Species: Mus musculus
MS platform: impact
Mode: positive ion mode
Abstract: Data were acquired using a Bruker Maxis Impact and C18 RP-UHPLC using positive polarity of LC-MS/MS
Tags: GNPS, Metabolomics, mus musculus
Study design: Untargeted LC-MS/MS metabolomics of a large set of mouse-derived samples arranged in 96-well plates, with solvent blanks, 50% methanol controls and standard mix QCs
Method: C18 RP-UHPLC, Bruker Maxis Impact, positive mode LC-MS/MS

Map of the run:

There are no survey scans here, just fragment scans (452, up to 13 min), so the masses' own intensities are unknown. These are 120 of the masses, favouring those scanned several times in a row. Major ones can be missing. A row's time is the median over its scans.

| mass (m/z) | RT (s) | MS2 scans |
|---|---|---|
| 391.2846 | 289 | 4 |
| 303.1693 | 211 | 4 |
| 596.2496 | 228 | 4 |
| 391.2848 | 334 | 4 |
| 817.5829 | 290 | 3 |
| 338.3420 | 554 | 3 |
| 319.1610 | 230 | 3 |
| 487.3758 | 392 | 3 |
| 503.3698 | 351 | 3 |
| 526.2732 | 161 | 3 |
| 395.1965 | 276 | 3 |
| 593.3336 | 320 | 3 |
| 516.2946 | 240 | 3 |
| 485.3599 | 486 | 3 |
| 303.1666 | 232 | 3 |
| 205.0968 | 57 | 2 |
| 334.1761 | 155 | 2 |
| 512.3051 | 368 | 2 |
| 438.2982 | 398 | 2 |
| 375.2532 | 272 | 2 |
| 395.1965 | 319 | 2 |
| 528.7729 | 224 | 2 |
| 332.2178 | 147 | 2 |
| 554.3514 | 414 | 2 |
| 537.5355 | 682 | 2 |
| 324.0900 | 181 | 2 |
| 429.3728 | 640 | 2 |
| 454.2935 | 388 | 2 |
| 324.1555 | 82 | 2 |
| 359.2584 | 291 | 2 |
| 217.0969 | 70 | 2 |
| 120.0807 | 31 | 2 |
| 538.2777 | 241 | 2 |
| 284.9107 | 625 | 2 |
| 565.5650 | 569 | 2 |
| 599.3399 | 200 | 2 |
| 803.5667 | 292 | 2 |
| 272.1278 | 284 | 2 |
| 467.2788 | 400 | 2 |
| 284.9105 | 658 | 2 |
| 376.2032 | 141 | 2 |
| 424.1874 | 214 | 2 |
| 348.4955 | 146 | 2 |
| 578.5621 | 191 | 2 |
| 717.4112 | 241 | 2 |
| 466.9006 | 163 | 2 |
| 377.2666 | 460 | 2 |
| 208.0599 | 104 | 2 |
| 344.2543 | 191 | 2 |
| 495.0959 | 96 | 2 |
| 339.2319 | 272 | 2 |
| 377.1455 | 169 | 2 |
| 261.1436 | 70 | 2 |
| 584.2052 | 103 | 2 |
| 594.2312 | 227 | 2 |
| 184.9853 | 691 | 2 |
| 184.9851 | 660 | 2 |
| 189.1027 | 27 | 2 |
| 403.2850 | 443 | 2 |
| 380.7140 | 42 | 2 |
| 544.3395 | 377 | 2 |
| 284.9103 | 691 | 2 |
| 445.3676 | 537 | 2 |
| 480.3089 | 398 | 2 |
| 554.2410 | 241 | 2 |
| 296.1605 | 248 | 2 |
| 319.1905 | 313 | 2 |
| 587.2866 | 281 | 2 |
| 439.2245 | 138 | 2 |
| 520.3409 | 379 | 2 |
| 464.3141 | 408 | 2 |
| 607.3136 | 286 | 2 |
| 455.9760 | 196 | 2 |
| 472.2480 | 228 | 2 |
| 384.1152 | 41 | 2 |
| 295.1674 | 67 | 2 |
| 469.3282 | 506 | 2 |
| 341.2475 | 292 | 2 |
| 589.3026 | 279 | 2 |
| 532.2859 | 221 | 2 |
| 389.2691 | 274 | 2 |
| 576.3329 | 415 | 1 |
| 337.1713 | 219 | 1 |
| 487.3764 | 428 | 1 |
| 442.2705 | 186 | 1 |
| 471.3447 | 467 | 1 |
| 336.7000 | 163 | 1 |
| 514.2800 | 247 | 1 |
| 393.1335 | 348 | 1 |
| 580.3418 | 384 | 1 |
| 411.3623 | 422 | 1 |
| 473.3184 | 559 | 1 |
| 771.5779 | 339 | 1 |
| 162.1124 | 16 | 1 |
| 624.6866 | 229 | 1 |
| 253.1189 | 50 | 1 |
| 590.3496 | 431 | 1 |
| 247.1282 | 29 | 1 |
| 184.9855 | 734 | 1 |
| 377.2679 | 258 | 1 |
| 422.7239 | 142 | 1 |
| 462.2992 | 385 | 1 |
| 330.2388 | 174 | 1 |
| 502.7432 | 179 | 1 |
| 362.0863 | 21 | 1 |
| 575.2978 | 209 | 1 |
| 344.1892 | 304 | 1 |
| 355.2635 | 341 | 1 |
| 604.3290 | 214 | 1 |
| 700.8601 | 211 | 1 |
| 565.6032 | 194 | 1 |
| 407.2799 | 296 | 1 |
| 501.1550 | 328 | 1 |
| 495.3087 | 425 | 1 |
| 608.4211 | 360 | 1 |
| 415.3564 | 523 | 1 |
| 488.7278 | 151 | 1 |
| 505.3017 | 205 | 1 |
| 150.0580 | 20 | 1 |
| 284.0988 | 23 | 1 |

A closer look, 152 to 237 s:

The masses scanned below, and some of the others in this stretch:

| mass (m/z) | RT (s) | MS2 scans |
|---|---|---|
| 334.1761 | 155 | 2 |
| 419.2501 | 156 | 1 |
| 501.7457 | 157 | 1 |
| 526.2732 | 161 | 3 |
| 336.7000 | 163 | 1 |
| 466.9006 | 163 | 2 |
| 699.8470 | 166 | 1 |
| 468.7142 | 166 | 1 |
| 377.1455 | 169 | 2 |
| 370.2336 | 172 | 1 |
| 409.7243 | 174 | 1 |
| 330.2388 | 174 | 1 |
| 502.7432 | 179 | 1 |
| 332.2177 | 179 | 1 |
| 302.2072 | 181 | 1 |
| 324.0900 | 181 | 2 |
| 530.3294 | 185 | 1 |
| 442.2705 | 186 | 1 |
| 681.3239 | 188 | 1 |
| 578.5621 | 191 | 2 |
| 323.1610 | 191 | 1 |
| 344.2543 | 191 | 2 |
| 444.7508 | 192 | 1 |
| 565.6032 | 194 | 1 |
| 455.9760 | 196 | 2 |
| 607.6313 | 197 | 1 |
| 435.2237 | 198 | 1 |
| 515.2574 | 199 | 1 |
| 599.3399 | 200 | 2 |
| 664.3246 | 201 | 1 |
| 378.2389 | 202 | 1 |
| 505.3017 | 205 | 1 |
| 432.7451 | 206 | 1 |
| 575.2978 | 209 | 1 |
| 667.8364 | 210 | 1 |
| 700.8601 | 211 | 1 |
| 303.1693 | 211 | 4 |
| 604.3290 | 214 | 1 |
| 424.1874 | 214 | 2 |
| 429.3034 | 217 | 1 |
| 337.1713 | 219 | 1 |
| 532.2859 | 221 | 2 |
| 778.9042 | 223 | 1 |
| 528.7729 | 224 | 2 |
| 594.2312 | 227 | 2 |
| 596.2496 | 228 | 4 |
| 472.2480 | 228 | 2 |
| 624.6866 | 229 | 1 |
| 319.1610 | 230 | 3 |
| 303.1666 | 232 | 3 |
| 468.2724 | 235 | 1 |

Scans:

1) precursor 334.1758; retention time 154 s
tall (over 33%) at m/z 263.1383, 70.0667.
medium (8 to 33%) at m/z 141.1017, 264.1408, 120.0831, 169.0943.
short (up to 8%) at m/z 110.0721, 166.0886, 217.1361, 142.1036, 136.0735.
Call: C17H24N3O4+; most likely C17H23N3O4 as [M+H]+. No structure assigned. A better scan would help confirm this. Confidence 0.92.
Fragment ions: 263.1383: C14H19N2O3+ | 141.1017: C7H13N2O+
Possible structures for C17H23N3O4 [M+H]+ (probability): Ala-Pro-Phe, CC(N)C(=O)N1CCCC1C(=O)NC(Cc1ccccc1)C(=O)O, p=45% | CNCC(=O)N1CCCC1C(=O)NC(Cc1ccccc1)C(=O)O (in silico), p=3% | none of these, p=52%

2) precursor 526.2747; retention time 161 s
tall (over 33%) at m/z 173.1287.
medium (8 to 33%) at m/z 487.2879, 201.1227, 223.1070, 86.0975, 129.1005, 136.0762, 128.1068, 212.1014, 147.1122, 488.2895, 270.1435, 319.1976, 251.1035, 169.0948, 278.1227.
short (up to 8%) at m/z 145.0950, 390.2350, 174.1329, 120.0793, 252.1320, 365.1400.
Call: Fragments with one fitting formula: 147.1122 C6H15N2O2+, 136.0762 C8H10NO+, 128.1068 C7H14NO+. Commonly read as 136.0762 (tyrosine immonium), though other structures fit.

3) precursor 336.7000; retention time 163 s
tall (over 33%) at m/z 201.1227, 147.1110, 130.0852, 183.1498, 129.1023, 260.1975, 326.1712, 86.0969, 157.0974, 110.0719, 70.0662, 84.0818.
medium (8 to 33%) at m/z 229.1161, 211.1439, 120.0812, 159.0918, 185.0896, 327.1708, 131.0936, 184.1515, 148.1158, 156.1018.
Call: Fragments with one fitting formula: 129.1023 C6H13N2O+, 120.0812 C8H10N+, 86.0969 C5H12N+. Commonly read as 120.0812 (phenylalanine immonium), 86.0969 (leucine or isoleucine immonium), though other structures fit.

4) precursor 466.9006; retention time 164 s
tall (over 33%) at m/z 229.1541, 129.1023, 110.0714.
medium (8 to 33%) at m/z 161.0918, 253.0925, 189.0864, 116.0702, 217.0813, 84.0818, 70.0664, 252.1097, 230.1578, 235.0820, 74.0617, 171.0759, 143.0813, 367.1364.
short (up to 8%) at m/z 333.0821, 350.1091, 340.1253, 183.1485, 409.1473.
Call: Fragments with one fitting formula: 171.0759 C7H11N2O3+, 161.0918 C6H13N2O3+, 143.0813 C6H11N2O2+, 129.1023 C6H13N2O+, 116.0702 C5H10NO2+.

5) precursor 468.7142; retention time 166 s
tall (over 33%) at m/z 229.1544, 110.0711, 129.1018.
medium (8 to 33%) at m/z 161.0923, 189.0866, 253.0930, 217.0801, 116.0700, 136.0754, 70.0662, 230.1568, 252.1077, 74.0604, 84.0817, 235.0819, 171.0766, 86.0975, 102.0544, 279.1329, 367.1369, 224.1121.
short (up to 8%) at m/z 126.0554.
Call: Fragments with one fitting formula: 161.0923 C6H13N2O3+, 136.0754 C8H10NO+, 126.0554 C6H8NO2+, 116.0700 C5H10NO2+, 110.0711 C5H8N3+, 102.0544 C4H8NO2+, 74.0604 C3H8NO+. Commonly read as 136.0754 (tyrosine immonium), 110.0711 (histidine immonium), though other structures fit.

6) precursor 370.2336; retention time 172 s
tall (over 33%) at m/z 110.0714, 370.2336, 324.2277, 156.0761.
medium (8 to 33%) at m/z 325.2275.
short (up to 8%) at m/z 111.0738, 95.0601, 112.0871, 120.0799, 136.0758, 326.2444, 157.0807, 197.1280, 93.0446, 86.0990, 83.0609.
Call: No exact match. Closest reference: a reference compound, CCCCCCCCCCCC(=O)NC(Cc1c[nH]cn1)C(=O)O ([M+H]+ 338.2438), shifted by +31.9898 (+O2). Formula C18H31N3O5, [M+H]+. Likely change: two more oxygens. The scaffold is a hypothesis.
Fragment ions: 370.2336: C18H32N3O5+ precursor | 324.2277: C17H30N3O3+ | 156.0761: C6H10N3O2+ | 112.0871: C5H10N3+ | 110.0714: C5H8N3+ | 95.0601: C5H7N2+ | 93.0446: C5H5N2+ | 83.0609: C4H7N2+

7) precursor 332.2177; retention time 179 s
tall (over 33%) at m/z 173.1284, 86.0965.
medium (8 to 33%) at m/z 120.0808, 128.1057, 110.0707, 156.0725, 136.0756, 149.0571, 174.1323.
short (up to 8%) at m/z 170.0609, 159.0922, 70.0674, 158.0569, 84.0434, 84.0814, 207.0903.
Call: Tentative composition C15H30N3O5+. A better scan would help confirm this. Confidence 0.80.
Fragment ions: 173.1284: C8H17N2O2+ | 159.0922: C10H11N2+ | 136.0756: C8H10NO+ | 120.0808: C8H10N+ | 110.0707: C5H8N3+ | 86.0965: C5H12N+ | 84.0814: C5H10N+ | 84.0434: C4H6NO+
Possible structures for C15H29N3O5 [M+H]+ (probability): Ser-Ile-Ile, CCC(C)C(NC(=O)C(NC(=O)C(N)CO)C(C)CC)C(=O)O, p=24% | Ser-Ile-Leu, CCC(C)C(NC(=O)C(N)CO)C(=O)NC(CC(C)C)C(=O)O, p=7% | Ser-Leu-Leu, CC(C)CC(NC(=O)C(CC(C)C)NC(=O)C(N)CO)C(=O)O, p=7% | Thr-Val-Leu, CC(C)CC(NC(=O)C(NC(=O)C(N)C(C)O)C(C)C)C(=O)O, p=6% | Ser-Leu-Ile, CCC(C)C(NC(=O)C(CC(C)C)NC(=O)C(N)CO)C(=O)O, p=5% | none of these, p=51%

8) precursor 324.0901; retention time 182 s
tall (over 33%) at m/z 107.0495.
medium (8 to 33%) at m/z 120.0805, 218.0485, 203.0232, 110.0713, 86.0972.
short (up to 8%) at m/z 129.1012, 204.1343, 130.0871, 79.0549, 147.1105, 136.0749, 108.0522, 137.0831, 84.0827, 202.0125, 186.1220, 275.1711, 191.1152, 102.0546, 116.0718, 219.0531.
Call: Fragments with one fitting formula: 120.0805 C8H10N+, 107.0495 C7H7O+, 79.0549 C6H7+. Commonly read as 120.0805 (phenylalanine immonium), though other structures fit.

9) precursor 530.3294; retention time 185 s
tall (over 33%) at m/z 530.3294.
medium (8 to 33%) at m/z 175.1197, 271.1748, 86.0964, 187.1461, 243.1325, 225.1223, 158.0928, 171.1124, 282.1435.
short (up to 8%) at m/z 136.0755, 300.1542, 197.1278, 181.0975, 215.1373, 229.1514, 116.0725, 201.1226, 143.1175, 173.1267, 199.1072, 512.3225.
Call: Tentative composition C23H44N7O7+. Confidence 0.72.
Fragment ions: 530.3294: C23H44N7O7+ precursor | 300.1542: C13H22N3O5+ | 282.1435: C13H20N3O4+ | 225.1223: C11H17N2O3+ | 201.1226: C9H17N2O3+ | 199.1072: C9H15N2O3+ | 197.1278: C10H17N2O2+ | 181.0975: C9H13N2O2+ | 171.1124: C8H15N2O2+ | 158.0928: C6H12N3O2+ | 143.1175: C7H15N2O+ | 136.0755: C8H10NO+ | 86.0964: C5H12N+

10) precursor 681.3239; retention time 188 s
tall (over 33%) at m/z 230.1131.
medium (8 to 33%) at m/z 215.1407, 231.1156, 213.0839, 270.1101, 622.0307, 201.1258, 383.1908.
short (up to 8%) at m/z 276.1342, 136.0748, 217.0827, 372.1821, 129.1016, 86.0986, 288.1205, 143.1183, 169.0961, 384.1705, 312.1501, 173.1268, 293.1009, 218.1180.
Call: Fragments with one fitting formula: 143.1183 C7H15N2O+.

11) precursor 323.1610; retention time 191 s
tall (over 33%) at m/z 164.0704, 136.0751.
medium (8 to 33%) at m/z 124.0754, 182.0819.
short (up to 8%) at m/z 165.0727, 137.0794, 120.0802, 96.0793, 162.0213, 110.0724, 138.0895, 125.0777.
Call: Tentative composition C16H23N2O5+. Confidence 0.51.
Fragment ions: 182.0819: C9H12NO3+ | 164.0704: C9H10NO2+ | 136.0751: C8H10NO+ | 124.0754: C7H10NO+

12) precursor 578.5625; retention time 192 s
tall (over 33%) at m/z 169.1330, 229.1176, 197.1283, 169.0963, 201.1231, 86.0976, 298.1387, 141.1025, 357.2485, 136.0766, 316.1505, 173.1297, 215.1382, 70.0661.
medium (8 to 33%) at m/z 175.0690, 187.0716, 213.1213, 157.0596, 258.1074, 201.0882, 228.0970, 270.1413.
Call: Fragments with one fitting formula: 141.1025 C7H13N2O+.

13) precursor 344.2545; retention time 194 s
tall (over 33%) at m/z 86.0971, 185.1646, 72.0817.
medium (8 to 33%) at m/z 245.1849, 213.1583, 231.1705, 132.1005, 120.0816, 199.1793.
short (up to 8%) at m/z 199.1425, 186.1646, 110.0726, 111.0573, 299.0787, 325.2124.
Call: C17H34N3O4+; most likely C17H33N3O4 as [M+H]+. No structure assigned. Confidence 0.97. Likely class: Polypeptides.
Fragment ions: 245.1849: C12H25N2O3+ | 231.1705: C11H23N2O3+ | 199.1793: C11H23N2O+ | 185.1646: C10H21N2O+ | 86.0971: C5H12N+ | 72.0817: C4H10N+
Possible structures for C17H33N3O4 [M+H]+ (probability): Val-Ile-Ile, CCC(C)C(NC(=O)C(NC(=O)C(N)C(C)C)C(C)CC)C(=O)O, p=6% | Val-Ile-Leu, CCC(C)C(NC(=O)C(N)C(C)C)C(=O)NC(CC(C)C)C(=O)O, p=4% | Val-Leu-Ile, CCC(C)C(NC(=O)C(CC(C)C)NC(=O)C(N)C(C)C)C(=O)O, p=3% | none of these, p=87%

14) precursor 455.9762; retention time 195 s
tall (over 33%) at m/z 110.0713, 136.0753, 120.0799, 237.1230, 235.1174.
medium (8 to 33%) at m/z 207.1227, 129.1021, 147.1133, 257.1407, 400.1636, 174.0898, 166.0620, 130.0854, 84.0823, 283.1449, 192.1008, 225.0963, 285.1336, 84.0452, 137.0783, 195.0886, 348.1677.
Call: Fragments with one fitting formula: 129.1021 C6H13N2O+, 120.0799 C8H10N+. Commonly read as 120.0799 (phenylalanine immonium), though other structures fit.

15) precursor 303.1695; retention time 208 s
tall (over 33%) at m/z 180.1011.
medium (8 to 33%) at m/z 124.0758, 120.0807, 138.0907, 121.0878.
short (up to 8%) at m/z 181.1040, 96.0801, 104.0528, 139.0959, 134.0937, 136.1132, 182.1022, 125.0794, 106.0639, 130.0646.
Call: Tentative composition C17H23N2O3+. Confidence 0.53.
Fragment ions: 180.1011: C10H14NO2+ | 138.0907: C8H12NO+ | 124.0758: C7H10NO+ | 120.0807: C8H10N+ | 96.0801: C6H10N+

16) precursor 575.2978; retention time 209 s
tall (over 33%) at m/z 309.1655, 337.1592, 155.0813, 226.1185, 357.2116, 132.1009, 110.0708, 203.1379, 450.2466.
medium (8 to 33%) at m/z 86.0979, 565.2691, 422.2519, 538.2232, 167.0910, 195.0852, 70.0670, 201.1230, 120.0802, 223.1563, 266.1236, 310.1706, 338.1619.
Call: Fragments with one fitting formula: 155.0813 C7H11N2O2+, 120.0802 C8H10N+, 110.0708 C5H8N3+. Commonly read as 120.0802 (phenylalanine immonium), 110.0708 (histidine immonium), though other structures fit.

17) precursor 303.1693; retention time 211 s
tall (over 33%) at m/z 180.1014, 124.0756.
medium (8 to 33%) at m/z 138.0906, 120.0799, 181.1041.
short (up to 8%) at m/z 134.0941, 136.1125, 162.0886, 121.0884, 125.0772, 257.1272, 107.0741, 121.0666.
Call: Tentative composition C17H23N2O3+. Confidence 0.53.
Fragment ions: 180.1014: C10H14NO2+ | 138.0906: C8H12NO+ | 136.1125: C9H14N+ | 124.0756: C7H10NO+ | 120.0799: C8H10N+

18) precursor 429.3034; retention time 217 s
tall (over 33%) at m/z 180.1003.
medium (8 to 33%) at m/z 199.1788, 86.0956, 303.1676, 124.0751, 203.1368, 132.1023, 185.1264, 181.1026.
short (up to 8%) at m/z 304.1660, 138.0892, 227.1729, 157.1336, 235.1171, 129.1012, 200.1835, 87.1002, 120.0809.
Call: Fragments with one fitting formula: 132.1023 C6H14NO2+, 86.0956 C5H12N+. Commonly read as 86.0956 (leucine or isoleucine immonium), though other structures fit.

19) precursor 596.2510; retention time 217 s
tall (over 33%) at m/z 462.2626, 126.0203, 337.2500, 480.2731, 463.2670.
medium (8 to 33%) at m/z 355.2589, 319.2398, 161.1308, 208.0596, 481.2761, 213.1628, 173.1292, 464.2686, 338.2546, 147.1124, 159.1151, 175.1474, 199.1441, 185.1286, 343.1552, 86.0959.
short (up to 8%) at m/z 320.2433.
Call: Fragments with one fitting formula: 147.1124 C6H15N2O2+, 86.0959 C5H12N+.

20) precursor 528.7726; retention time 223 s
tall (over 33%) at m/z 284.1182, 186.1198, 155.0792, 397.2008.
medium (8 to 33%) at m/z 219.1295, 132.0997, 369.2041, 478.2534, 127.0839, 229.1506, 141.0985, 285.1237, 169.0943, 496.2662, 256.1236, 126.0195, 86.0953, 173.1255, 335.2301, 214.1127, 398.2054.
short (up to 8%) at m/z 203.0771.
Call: Unassigned.

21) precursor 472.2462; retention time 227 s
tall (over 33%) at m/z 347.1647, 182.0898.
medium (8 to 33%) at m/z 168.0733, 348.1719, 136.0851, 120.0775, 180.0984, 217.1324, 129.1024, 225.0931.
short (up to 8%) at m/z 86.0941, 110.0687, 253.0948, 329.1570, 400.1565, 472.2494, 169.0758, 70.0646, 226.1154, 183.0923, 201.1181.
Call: Fragments with one fitting formula: 129.1024 C6H13N2O+, 70.0646 C4H8N+.

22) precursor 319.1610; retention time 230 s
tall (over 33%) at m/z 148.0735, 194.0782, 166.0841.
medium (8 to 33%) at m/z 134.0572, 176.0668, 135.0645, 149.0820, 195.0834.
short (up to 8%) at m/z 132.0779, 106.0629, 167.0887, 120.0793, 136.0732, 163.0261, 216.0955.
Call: Candidate ion formulas, none certain: C12H23N4O6+ 0.46.

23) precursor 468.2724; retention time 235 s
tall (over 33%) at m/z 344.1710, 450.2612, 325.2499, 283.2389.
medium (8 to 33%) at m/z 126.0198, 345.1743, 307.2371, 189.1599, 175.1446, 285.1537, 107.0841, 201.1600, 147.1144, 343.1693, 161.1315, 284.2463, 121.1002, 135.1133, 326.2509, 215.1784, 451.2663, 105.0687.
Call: Tentative composition C26H39NNaO5+. Confidence 0.56.
Fragment ions: 450.2612: C26H37NNaO4+ | 325.2499: C21H34NaO+ | 215.1784: C16H23+ | 161.1315: C12H17+ | 121.1002: C9H13+

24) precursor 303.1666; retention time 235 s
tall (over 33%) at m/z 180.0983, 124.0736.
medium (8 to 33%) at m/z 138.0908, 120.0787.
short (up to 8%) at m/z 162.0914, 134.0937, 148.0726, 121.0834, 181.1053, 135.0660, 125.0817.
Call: Tentative composition C12H23N4O5+. This spectrum alone may not be enough to confirm it. Confidence 0.71.
Fragment ions: 180.0983: C5H14N3O4+ | 162.0914: C10H12NO+ | 138.0908: C8H12NO+ | 125.0817: C5H9N4+ | 124.0736: C5H8N4+•

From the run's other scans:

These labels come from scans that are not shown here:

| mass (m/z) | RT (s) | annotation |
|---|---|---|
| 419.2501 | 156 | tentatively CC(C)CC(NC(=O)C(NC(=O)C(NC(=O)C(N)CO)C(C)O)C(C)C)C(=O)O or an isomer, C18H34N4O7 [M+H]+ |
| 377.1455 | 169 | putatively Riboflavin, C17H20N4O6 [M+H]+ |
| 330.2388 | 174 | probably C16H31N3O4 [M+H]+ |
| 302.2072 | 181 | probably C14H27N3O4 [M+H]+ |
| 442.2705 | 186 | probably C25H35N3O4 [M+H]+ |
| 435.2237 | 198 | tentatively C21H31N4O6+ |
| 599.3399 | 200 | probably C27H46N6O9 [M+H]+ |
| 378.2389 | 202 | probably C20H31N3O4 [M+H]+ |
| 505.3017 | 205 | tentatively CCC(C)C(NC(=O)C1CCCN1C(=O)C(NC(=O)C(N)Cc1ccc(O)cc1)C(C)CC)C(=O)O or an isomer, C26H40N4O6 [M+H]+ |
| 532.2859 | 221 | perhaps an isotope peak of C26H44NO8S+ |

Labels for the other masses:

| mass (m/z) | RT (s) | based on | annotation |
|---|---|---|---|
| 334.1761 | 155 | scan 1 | probably C17H23N3O4 [M+H]+ |
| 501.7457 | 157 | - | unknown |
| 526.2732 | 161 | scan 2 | unknown |
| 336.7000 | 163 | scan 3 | unknown |
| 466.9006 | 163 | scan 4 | unknown |
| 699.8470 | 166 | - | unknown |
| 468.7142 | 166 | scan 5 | unknown |
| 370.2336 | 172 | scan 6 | probably C18H31N3O5 [M+H]+ |
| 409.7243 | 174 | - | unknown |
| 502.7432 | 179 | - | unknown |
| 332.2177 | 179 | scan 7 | tentatively C15H30N3O5+ |
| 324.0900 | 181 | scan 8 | unknown |
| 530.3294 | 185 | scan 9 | tentatively C23H44N7O7+ |
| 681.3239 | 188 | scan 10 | unknown |
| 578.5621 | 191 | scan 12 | unknown |
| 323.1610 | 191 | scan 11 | tentatively C16H23N2O5+ |
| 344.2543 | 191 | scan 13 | probably C17H33N3O4 [M+H]+ |
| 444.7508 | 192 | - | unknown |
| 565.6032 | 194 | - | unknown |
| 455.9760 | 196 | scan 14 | unknown |
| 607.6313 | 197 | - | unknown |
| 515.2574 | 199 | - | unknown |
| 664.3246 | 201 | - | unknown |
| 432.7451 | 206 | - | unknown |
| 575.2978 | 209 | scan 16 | unknown |
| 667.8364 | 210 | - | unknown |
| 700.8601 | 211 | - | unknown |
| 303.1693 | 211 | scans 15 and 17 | tentatively C17H23N2O3+ |
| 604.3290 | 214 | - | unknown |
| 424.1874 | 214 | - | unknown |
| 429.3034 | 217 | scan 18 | unknown |
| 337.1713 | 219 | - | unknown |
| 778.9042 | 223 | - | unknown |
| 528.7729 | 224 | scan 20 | unknown |
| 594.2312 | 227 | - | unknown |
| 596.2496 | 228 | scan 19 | unknown |
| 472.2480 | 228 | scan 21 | unknown |
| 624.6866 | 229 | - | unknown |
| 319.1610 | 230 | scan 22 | unknown |
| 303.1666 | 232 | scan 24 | tentatively C12H23N4O5+ |
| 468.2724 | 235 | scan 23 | tentatively C26H39NNaO5+ |